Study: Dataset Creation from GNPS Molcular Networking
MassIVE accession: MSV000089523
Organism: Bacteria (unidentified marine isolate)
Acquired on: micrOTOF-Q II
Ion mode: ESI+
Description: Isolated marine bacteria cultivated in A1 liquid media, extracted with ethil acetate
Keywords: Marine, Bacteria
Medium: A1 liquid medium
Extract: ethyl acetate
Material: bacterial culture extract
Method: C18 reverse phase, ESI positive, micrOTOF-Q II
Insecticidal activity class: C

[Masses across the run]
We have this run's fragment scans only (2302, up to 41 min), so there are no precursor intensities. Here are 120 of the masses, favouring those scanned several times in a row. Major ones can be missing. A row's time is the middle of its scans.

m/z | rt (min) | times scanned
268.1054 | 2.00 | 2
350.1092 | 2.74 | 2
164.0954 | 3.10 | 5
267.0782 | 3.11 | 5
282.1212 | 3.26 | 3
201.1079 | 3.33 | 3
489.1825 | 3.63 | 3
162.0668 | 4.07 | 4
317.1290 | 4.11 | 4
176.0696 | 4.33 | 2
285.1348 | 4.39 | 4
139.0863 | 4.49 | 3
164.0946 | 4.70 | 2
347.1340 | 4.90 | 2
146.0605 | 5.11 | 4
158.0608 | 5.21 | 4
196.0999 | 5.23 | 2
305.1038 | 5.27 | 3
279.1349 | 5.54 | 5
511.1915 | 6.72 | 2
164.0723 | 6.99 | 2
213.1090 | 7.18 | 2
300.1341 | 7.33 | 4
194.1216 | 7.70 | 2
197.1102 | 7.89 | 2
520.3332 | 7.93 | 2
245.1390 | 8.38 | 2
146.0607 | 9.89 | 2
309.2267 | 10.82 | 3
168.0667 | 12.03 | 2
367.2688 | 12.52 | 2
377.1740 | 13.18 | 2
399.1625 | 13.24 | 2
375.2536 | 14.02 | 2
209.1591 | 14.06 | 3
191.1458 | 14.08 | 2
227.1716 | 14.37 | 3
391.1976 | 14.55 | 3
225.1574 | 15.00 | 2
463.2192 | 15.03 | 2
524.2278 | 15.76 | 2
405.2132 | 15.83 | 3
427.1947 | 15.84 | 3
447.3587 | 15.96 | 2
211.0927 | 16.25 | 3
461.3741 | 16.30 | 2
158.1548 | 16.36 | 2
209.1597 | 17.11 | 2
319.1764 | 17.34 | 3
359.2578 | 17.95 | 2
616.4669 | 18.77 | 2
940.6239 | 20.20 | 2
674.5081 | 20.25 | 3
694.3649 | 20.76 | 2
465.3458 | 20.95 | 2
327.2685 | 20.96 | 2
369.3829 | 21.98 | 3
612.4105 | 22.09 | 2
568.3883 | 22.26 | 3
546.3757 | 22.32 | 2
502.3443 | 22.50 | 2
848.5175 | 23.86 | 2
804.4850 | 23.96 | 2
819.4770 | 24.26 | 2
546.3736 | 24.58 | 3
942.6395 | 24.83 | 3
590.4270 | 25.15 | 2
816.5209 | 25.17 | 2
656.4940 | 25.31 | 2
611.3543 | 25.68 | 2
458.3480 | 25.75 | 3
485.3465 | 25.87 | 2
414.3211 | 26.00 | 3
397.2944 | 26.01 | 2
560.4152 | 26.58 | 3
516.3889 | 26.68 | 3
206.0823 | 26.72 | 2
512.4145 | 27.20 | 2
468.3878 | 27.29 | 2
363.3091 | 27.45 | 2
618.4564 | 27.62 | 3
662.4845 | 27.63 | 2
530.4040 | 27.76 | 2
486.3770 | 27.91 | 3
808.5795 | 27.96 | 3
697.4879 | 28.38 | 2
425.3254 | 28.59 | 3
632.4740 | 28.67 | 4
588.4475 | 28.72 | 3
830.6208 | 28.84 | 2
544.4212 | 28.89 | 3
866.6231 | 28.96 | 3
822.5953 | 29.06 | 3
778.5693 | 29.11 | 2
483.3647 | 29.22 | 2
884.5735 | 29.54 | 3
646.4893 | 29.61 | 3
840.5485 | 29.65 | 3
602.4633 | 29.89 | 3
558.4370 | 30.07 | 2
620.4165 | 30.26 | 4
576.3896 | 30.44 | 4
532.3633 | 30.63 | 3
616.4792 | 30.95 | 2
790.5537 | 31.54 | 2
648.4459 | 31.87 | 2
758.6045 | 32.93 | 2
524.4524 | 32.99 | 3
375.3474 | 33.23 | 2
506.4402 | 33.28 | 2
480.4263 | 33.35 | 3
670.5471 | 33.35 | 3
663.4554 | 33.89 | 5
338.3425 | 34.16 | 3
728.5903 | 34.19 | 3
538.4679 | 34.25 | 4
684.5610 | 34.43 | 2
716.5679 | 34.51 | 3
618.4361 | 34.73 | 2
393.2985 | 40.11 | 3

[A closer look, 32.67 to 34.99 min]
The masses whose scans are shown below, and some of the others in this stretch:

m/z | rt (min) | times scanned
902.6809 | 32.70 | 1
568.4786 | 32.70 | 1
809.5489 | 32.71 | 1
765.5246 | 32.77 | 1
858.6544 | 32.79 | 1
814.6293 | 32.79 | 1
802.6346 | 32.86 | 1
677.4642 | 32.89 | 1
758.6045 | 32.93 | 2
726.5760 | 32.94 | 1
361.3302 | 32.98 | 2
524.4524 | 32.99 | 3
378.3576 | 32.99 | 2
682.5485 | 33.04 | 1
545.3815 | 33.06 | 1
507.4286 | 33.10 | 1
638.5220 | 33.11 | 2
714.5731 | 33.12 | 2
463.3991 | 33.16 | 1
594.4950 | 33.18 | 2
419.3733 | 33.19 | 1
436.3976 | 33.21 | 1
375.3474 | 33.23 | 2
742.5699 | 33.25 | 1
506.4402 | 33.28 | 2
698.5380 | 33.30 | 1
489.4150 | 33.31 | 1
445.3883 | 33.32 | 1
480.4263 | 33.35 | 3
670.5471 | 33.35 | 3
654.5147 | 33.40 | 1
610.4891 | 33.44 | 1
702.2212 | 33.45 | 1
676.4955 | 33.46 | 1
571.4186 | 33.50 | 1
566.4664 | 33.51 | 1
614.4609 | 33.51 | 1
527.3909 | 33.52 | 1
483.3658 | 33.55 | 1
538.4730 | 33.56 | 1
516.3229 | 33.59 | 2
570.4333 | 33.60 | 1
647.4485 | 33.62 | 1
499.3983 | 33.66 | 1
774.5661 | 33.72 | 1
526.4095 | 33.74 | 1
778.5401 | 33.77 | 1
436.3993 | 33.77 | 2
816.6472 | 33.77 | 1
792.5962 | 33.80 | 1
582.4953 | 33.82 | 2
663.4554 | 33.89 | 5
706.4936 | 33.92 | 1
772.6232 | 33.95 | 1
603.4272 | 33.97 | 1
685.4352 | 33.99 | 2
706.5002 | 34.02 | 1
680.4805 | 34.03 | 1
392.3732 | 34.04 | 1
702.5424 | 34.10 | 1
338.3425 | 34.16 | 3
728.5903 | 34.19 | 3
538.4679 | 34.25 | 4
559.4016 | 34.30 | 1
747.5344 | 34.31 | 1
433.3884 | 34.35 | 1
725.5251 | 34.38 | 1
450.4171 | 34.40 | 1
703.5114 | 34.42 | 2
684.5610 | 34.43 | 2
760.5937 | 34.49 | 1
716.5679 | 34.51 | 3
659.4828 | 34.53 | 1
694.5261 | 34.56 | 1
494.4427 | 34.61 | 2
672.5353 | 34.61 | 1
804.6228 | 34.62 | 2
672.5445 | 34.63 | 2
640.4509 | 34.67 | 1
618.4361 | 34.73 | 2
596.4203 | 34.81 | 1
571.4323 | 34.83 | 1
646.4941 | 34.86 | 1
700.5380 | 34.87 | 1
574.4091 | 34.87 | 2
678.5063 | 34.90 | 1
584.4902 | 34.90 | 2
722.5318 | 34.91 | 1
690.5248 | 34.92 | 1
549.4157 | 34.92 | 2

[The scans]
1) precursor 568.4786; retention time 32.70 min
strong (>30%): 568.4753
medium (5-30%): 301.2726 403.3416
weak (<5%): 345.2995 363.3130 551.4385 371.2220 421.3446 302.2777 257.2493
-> C30H66NO8+; most likely C30H62O8 as [M+NH4]+. No structure assigned. Likely class: Organooxygen compounds.
Fragment ions:
257.2493 C16H33O2+
301.2726 C18H37O3+
363.3130 C20H43O5+
568.4753 C30H66NO8+ precursor

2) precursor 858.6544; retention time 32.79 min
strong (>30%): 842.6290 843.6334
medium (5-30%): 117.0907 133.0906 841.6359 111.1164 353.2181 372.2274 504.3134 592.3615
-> Fragments with one fitting formula: 111.1164 C8H15+.

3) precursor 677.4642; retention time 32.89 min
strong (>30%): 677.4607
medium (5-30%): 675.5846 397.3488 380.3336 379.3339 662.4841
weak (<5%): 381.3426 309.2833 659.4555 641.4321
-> Tentative composition C34H70KO10+. This ion alone may not settle the call.

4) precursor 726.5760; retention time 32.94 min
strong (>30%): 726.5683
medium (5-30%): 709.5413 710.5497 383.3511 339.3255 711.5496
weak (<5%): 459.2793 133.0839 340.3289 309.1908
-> [M+NH4]+ of C38H76O11; a weak lead is CCCCCCCCC=CCCCCCCCCOCCOCCOCCOCCOCCOCCOCCOCCOCCOCCO or something close to it.
Fragment ions:
309.1908 C14H29O7+
339.3255 C22H43O2+
383.3511 C24H47O3+
459.2793 C20H43O11+
709.5413 C38H77O11+ loss of NH3
726.5683 C38H80NO11+ precursor

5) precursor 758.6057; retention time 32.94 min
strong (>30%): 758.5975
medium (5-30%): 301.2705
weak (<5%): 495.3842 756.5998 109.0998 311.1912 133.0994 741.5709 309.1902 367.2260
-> Precursor loses NH3 to 741.5709.

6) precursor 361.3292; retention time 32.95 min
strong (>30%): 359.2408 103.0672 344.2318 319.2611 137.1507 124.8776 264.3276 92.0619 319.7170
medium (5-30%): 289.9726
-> Tentative composition C21H45O4+. This ion alone may not settle the call. Much of the strong signal is not assigned to this ion.

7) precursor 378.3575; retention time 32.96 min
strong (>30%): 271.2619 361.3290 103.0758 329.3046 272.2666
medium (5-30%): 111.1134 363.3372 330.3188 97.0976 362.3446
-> C21H48NO4+; most likely C21H44O4 as [M+NH4]+. No structure assigned.
Fragment ions:
103.0758 C5H11O2+
329.3046 C20H41O3+
361.3290 C21H45O4+ loss of NH3

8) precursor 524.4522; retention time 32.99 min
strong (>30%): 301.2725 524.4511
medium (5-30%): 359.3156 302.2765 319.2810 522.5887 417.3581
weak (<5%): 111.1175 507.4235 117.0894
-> Tentative composition C28H62NO7+. Much of the strong signal is not assigned to this ion.

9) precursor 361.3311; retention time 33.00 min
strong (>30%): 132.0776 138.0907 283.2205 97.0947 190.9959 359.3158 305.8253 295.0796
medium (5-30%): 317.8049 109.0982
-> Comes out with scan 7, and together they fit one molecule, C21H44O4, as [M+NH4]+ there and [M+H]+ here. So this ion is probably C21H45O4+.

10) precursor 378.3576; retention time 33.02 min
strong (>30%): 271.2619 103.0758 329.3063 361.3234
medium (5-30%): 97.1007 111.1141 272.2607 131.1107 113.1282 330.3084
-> Composition C21H48NO4+; not identified further. This scan alone may not settle the call. Much of the strong signal is not assigned to this ion.

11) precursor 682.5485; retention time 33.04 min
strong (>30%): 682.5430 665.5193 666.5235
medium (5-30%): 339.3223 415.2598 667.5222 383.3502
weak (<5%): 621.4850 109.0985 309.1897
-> C36H76NO10+; most likely C36H72O10 as [M+NH4]+. No structure assigned.
Chance of each structure for C36H72O10 [M+NH4]+:
CCCCCCCCC=CCCCCCCCCOCCOCCOCCOCCOCCOCCOCCOCCOCCO, p=45%
CCCCCCCCCCCCCCCCCCCC(=O)OCCOCCOCCOCCOCCOCCOCCOCCO (in silico), p=4%
not listed, p=51%
Fragment ions:
309.1897 C14H29O7+
339.3223 C22H43O2+
621.4850 C34H69O9+ loss of C2H7NO
665.5193 C36H73O10+ loss of NH3
682.5430 C36H76NO10+ precursor

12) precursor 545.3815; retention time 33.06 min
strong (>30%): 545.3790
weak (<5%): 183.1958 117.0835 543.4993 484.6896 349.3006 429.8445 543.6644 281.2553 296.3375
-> Tentative composition C28H58KO7+. This ion alone may not settle the call.

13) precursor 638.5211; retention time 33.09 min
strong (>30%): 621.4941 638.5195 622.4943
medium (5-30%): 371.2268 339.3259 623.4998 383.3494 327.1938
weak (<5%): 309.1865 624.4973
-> C34H72NO9+; most likely C34H68O9 as [M+NH4]+. No structure assigned.
Chance of each structure for C34H68O9 [M+NH4]+:
CCCCCCCCC=CCCCCCCCCOCCOCCOCCOCCOCCOCCOCCOCCO, p=40%
not listed, p=60%
Fragment ions:
339.3259 C22H43O2+
371.2268 C16H35O9+
621.4941 C34H69O9+ loss of NH3
638.5195 C34H72NO9+ precursor

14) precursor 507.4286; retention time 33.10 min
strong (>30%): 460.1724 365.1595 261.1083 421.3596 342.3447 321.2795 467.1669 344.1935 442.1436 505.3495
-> Tentative composition C28H59O7+. This ion alone may not settle the call. Much of the strong signal is not assigned to this ion.

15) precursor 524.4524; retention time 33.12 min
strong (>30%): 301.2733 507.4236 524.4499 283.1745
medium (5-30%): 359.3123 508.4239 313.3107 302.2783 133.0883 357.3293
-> Composition C28H62NO7+; not identified further. Likely class: Organooxygen compounds.
Fragment ions:
283.1745 C12H27O7+
507.4236 C28H59O7+ loss of NH3
508.4239 C27H58NO7+ loss of CH4
524.4499 C28H62NO7+ precursor

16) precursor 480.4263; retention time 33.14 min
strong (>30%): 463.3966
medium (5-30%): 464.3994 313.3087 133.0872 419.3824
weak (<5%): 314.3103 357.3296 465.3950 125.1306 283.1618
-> [M+NH4]+ of C26H54O6; a weak lead is 2-[2-[2-[2-(2-hexadecoxyethoxy)ethoxy]ethoxy]ethoxy]ethanol, CCCCCCCCCCCCCCCCOCCOCCOCCOCCOCCO or something close to it. This scan alone may not settle the call.
Fragment ions:
463.3966 C26H55O6+ loss of NH3

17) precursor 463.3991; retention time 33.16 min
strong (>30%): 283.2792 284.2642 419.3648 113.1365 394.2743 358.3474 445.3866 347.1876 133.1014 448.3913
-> Tentative composition C26H55O6+. This ion alone may not settle the call. Much of the strong signal is not assigned to this ion.

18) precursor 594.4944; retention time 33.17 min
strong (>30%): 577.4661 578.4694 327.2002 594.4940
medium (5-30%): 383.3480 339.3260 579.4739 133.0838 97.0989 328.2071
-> [M+NH4]+ of C32H64O8; a weak lead is CCCCCCCCC=CCCCCCCCCOCCOCCOCCOCCOCCOCCOCCO or something close to it.
Fragment ions:
97.0989 C7H13+
327.2002 C14H31O8+
577.4661 C32H65O8+ loss of NH3
594.4940 C32H68NO8+ precursor

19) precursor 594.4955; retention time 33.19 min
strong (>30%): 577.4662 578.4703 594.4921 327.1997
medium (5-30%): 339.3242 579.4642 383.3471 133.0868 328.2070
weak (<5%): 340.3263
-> [M+NH4]+ of C32H64O8; a weak lead is CCCCCCCCC=CCCCCCCCCOCCOCCOCCOCCOCCOCCOCCO or something close to it.
Fragment ions:
327.1997 C14H31O8+
577.4662 C32H65O8+ loss of NH3
594.4921 C32H68NO8+ precursor

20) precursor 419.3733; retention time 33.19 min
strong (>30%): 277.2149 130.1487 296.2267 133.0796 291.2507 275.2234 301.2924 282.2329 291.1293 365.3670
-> Tentative composition C24H51O5+. This ion alone may not settle the call. Much of the strong signal is not assigned to this ion.

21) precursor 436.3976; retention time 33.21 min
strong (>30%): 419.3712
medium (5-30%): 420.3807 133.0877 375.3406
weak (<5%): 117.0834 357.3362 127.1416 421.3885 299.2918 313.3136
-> Formula candidates: C28H54NS+, score 0.08. Precursor loses NH3 to 419.3712.

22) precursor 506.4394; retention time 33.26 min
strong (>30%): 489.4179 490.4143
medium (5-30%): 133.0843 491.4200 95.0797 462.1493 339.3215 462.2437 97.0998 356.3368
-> C28H60NO6+; most likely C28H56O6 as [M+NH4]+. No structure assigned. This scan alone may not settle the call.
Chance of each structure for C28H56O6 [M+NH4]+:
CCCCCCCCC=CCCCCCCCCOCCOCCOCCOCCOCCO, p=37%
not listed, p=63%
Fragment ions:
97.0998 C7H13+
489.4179 C28H57O6+ loss of NH3

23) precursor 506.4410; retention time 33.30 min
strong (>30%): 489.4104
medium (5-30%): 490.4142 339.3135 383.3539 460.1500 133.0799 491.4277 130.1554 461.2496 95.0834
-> C28H60NO6+; most likely C28H56O6 as [M+NH4]+. No structure assigned. This scan alone may not settle the call.
Chance of each structure for C28H56O6 [M+NH4]+:
CCCCCCCCC=CCCCCCCCCOCCOCCOCCOCCOCCO, p=37%
not listed, p=63%
Fragment ions:
95.0834 C7H11+
489.4104 C28H57O6+ loss of NH3

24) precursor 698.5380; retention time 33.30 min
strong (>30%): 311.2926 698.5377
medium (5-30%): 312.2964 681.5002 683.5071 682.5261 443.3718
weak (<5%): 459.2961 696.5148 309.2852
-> [M+NH4]+ of C36H72O11; a weak lead is CCCCCCCCCCCCCCCCCC(=O)OCCOCCOCCOCCOCCOCCOCCOCCOCCO or something close to it. This scan alone may not settle the call.
Fragment ions:
311.2926 C20H39O2+
698.5377 C36H76NO11+ precursor

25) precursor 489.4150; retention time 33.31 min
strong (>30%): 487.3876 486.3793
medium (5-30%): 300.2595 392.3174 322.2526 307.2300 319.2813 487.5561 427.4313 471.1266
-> Elutes with scan 22, and the two masses fit one molecule, C28H56O6, as [M+NH4]+ there and [M+H]+ here. The ion is then C28H57O6+.

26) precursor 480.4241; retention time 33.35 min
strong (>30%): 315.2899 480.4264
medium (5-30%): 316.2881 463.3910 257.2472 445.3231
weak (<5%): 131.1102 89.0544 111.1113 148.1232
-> Tentative composition C26H58NO6+. Much of the strong signal is not assigned to this ion.

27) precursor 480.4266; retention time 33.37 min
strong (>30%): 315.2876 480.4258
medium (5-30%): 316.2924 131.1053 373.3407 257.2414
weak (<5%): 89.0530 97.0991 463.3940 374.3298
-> Tentative composition C26H58NO6+. Much of the strong signal is not assigned to this ion.

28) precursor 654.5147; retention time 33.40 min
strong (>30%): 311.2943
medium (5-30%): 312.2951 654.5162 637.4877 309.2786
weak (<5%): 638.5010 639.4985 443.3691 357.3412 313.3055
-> [M+NH4]+ of C34H68O10; a weak lead is CCCCCCCCCCCCCCCCCC(=O)OCCOCCOCCOCCOCCOCCOCCOCCO or something close to it.
Fragment ions:
309.2786 C20H37O2+
311.2943 C20H39O2+
637.4877 C34H69O10+ loss of NH3
654.5162 C34H72NO10+ precursor

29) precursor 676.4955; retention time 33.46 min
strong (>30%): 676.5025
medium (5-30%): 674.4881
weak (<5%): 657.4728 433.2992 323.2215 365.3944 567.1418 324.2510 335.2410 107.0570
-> Composition C34H71NNaO10+; not identified further. This ion alone may not settle the call.

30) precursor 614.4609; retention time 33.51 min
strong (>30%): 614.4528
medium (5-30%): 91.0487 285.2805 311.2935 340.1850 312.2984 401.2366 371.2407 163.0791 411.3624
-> Unassigned.

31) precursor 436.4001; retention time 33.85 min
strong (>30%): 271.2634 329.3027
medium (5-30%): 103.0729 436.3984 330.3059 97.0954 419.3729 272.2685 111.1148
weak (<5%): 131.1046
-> Tentative composition C24H54NO5+. Much of the strong signal is not assigned to this ion.

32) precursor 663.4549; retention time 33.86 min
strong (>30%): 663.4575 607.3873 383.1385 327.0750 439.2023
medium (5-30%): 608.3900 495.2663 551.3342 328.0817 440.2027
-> C42H63O4P, [M+H]+: Tris(2,4-di-tert-butylphenyl)phosphate or an isomer (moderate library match). CC(C)(C)c1ccc(OP(=O)(Oc2ccc(C(C)(C)C)cc2C(C)(C)C)Oc2ccc(C(C)(C)C)cc2C(C)(C)C)c(C(C)(C)C)c1.
Fragment ions:
383.1385 C22H24O4P+
439.2023 C26H32O4P+
495.2663 C30H40O4P+
607.3873 C38H56O4P+ loss of C4H8
663.4575 C42H64O4P+ precursor

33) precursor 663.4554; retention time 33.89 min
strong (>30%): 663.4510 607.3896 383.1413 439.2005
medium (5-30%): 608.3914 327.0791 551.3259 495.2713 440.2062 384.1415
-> Composition C42H64O4P+; not identified further. This scan alone may not settle the call.
Fragment ions:
383.1413 C22H24O4P+
439.2005 C26H32O4P+
551.3259 C34H48O4P+
607.3896 C38H56O4P+ loss of C4H8
663.4510 C42H64O4P+ precursor

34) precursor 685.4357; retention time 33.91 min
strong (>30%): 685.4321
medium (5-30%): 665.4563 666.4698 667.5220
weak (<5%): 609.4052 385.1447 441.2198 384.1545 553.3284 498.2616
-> Tentative composition C42H63NaO4P+. This ion alone may not settle the call.

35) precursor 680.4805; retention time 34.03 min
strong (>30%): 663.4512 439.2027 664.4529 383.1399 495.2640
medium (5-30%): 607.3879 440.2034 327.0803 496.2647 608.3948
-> Composition C42H67NO4P+; not identified further. Likely class: Organic phosphoric acids and derivatives.
Fragment ions:
383.1399 C22H24O4P+
439.2027 C26H32O4P+
495.2640 C30H40O4P+
607.3879 C38H56O4P+ loss of C4H11N
663.4512 C42H64O4P+ loss of NH3
664.4529 C41H63NO4P+ loss of CH4

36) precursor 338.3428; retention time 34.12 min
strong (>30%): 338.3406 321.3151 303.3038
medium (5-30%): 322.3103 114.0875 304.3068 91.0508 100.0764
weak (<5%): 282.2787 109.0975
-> Tentative composition C22H44NO+.
Fragment ions:
100.0764 C5H10NO+
282.2787 C18H36NO+ loss of C4H8
303.3038 C22H39+ loss of H2O + NH3
321.3151 C22H41O+ loss of NH3
322.3103 C21H40NO+ loss of CH4
338.3406 C22H44NO+ precursor

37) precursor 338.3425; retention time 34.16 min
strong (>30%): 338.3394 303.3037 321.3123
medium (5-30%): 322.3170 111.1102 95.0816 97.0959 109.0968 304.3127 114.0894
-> C22H44NO+; most likely C22H43NO as [M+H]+. No structure assigned. Likely class: Fatty Acyls.
Fragment ions:
114.0894 C6H12NO+
303.3037 C22H39+ loss of H2O + NH3
321.3123 C22H41O+ loss of NH3
338.3394 C22H44NO+ precursor

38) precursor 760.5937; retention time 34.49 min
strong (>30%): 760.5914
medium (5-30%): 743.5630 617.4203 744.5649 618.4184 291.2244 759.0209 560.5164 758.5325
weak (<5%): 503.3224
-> Precursor loses NH3 to 743.5630.

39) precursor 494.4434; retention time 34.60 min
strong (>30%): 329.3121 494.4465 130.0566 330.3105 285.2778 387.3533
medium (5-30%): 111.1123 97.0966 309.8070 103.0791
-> Unknown.

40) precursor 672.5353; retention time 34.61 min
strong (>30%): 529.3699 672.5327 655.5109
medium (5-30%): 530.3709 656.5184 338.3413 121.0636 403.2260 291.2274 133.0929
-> Formula candidates: C37H74N3O5S+, score 0.11.

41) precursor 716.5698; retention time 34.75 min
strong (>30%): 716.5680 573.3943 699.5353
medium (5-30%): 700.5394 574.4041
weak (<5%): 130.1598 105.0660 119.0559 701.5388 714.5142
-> Precursor loses NH3 to 699.5353. Fragments with one fitting formula: 130.1598 C8H20N+.

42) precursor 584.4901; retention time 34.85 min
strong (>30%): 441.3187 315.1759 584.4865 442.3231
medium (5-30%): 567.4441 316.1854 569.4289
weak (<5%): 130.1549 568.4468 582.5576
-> Tentative composition C34H66NO6+.
Fragment ions:
441.3187 C25H45O6+
584.4865 C34H66NO6+ precursor

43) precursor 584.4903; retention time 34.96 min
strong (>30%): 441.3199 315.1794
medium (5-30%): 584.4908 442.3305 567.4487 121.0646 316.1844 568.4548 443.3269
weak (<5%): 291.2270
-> Tentative composition C34H66NO6+.
Fragment ions:
121.0646 C8H9O+
315.1794 C16H27O6+
441.3199 C25H45O6+
568.4548 C33H62NO6+ loss of CH4
584.4908 C34H66NO6+ precursor

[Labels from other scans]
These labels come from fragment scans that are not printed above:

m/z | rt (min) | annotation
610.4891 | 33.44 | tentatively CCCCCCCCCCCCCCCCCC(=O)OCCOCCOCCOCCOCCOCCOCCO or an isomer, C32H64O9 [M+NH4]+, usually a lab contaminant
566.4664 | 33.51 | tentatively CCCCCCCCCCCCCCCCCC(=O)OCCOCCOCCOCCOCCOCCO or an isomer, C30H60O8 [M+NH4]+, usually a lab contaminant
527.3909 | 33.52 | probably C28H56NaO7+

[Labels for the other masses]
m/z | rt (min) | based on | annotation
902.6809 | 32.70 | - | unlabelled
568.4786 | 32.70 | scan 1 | probably C30H62O8 [M+NH4]+, in a PEG-type series, so probably a contaminant
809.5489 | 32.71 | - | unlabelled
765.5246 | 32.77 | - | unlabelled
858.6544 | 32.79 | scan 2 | unlabelled
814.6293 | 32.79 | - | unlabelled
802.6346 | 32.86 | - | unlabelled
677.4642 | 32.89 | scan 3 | tentatively C34H70KO10+
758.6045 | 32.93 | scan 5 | unlabelled
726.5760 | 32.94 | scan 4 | tentatively CCCCCCCCC=CCCCCCCCCOCCOCCOCCOCCOCCOCCOCCOCCOCCOCCO or an isomer, C38H76O11 [M+NH4]+, usually a lab contaminant
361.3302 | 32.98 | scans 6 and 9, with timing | probably [M+H]+ of the molecule that gives 378.3576 (C21H44O4), in a PEG-type series, so probably a contaminant
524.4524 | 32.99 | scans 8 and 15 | tentatively C28H62NO7+ (the spectrum may be mixed), in a PEG-type series, so probably a contaminant
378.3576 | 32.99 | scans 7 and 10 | probably C21H44O4 [M+NH4]+, in a PEG-type series, so probably a contaminant
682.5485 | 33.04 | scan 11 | probably C36H72O10 [M+NH4]+
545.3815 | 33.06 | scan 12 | tentatively C28H58KO7+
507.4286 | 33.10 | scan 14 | tentatively C28H59O7+ (the spectrum may be mixed)
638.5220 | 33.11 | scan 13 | probably C34H68O9 [M+NH4]+
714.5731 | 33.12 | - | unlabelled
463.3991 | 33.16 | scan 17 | tentatively C26H55O6+ (the spectrum may be mixed)
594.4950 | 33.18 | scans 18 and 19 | tentatively CCCCCCCCC=CCCCCCCCCOCCOCCOCCOCCOCCOCCOCCO or an isomer, C32H64O8 [M+NH4]+, usually a lab contaminant
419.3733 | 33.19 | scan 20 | tentatively C24H51O5+ (the spectrum may be mixed)
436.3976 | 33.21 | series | likely an ethoxylated polymer, one of a series 44.026 Da apart in neutral mass
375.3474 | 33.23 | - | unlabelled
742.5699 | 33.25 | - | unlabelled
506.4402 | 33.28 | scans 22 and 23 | probably C28H56O6 [M+NH4]+
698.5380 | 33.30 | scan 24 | tentatively CCCCCCCCCCCCCCCCCC(=O)OCCOCCOCCOCCOCCOCCOCCOCCOCCO or an isomer, C36H72O11 [M+NH4]+, usually a lab contaminant
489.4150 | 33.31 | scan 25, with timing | probably [M+H]+ of the molecule that gives 506.4402 (C28H56O6)
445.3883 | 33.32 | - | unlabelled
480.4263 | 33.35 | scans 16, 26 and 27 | tentatively 2-[2-[2-[2-(2-hexadecoxyethoxy)ethoxy]ethoxy]ethoxy]ethanol or an isomer, C26H54O6 [M+NH4]+, usually a lab contaminant
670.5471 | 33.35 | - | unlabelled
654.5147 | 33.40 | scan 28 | tentatively CCCCCCCCCCCCCCCCCC(=O)OCCOCCOCCOCCOCCOCCOCCOCCO or an isomer, C34H68O10 [M+NH4]+, usually a lab contaminant
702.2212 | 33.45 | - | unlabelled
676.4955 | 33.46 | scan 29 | probably C34H71NNaO10+
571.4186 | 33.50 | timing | probably [M+Na]+ of the molecule that gives 566.4664 (tentatively CCCCCCCCCCCCCCCCCC(=O)OCCOCCOCCOCCOCCOCCO or an isomer), usually a lab contaminant
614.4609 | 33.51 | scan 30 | unlabelled
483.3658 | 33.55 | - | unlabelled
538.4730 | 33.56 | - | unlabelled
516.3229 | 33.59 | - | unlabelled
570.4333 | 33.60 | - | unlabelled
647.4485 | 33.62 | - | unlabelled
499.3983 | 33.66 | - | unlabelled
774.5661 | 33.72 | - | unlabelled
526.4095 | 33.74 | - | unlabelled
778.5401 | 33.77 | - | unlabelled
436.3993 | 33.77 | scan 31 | tentatively C24H54NO5+ (the spectrum may be mixed), in a PEG-type series, so probably a contaminant
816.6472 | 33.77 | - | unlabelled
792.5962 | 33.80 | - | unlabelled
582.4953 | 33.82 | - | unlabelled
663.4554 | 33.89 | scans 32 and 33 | tentatively Tris(2,4-di-tert-butylphenyl)phosphate or an isomer, C42H63O4P [M+H]+, usually a lab contaminant
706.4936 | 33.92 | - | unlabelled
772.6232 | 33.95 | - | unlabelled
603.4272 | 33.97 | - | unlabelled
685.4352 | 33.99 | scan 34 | tentatively C42H63NaO4P+
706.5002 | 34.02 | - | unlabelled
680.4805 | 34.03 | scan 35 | C42H67NO4P+
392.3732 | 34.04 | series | likely an ethoxylated polymer, one of a series 44.026 Da apart in neutral mass
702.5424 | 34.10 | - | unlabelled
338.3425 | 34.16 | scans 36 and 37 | probably C22H43NO [M+H]+
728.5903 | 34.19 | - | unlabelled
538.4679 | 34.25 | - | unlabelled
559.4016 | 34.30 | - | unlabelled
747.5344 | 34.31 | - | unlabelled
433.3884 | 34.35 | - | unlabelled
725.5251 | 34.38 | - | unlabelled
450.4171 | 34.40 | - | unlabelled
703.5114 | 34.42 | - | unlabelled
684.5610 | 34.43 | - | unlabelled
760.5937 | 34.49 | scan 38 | unlabelled
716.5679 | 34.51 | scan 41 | unlabelled
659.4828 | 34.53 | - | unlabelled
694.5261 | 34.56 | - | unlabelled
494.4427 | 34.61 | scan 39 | unlabelled
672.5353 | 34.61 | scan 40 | unlabelled
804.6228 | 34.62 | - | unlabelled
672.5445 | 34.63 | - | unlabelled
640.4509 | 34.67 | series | likely an ethoxylated polymer, one of a series 44.026 Da apart in neutral mass
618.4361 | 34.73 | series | likely an ethoxylated polymer, one of a series 44.026 Da apart in neutral mass
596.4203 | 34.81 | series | likely an ethoxylated polymer, one of a series 44.026 Da apart in neutral mass
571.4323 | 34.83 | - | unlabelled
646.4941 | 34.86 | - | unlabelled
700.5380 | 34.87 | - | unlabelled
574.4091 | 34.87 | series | likely an ethoxylated polymer, one of a series 44.026 Da apart in neutral mass
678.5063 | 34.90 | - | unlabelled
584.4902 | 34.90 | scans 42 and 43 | tentatively C34H66NO6+
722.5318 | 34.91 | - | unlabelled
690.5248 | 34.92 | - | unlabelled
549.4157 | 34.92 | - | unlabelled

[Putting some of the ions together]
- At 32.99 min, 2 masses probably come from one molecule, C21H44O4, in a PEG-type series, so probably a contaminant: 378.3576 [M+NH4]+ and 361.3302 [M+H]+.
- At 33.28 min, 2 masses probably come from one molecule, C28H56O6: 506.4402 [M+NH4]+ and 489.4150 [M+H]+.
- At 33.51 min, 2 masses probably come from one molecule, tentatively CCCCCCCCCCCCCCCCCC(=O)OCCOCCOCCOCCOCCOCCO or an isomer (C30H60O8), usually a lab contaminant: 566.4664 [M+NH4]+ and 571.4186 [M+Na]+.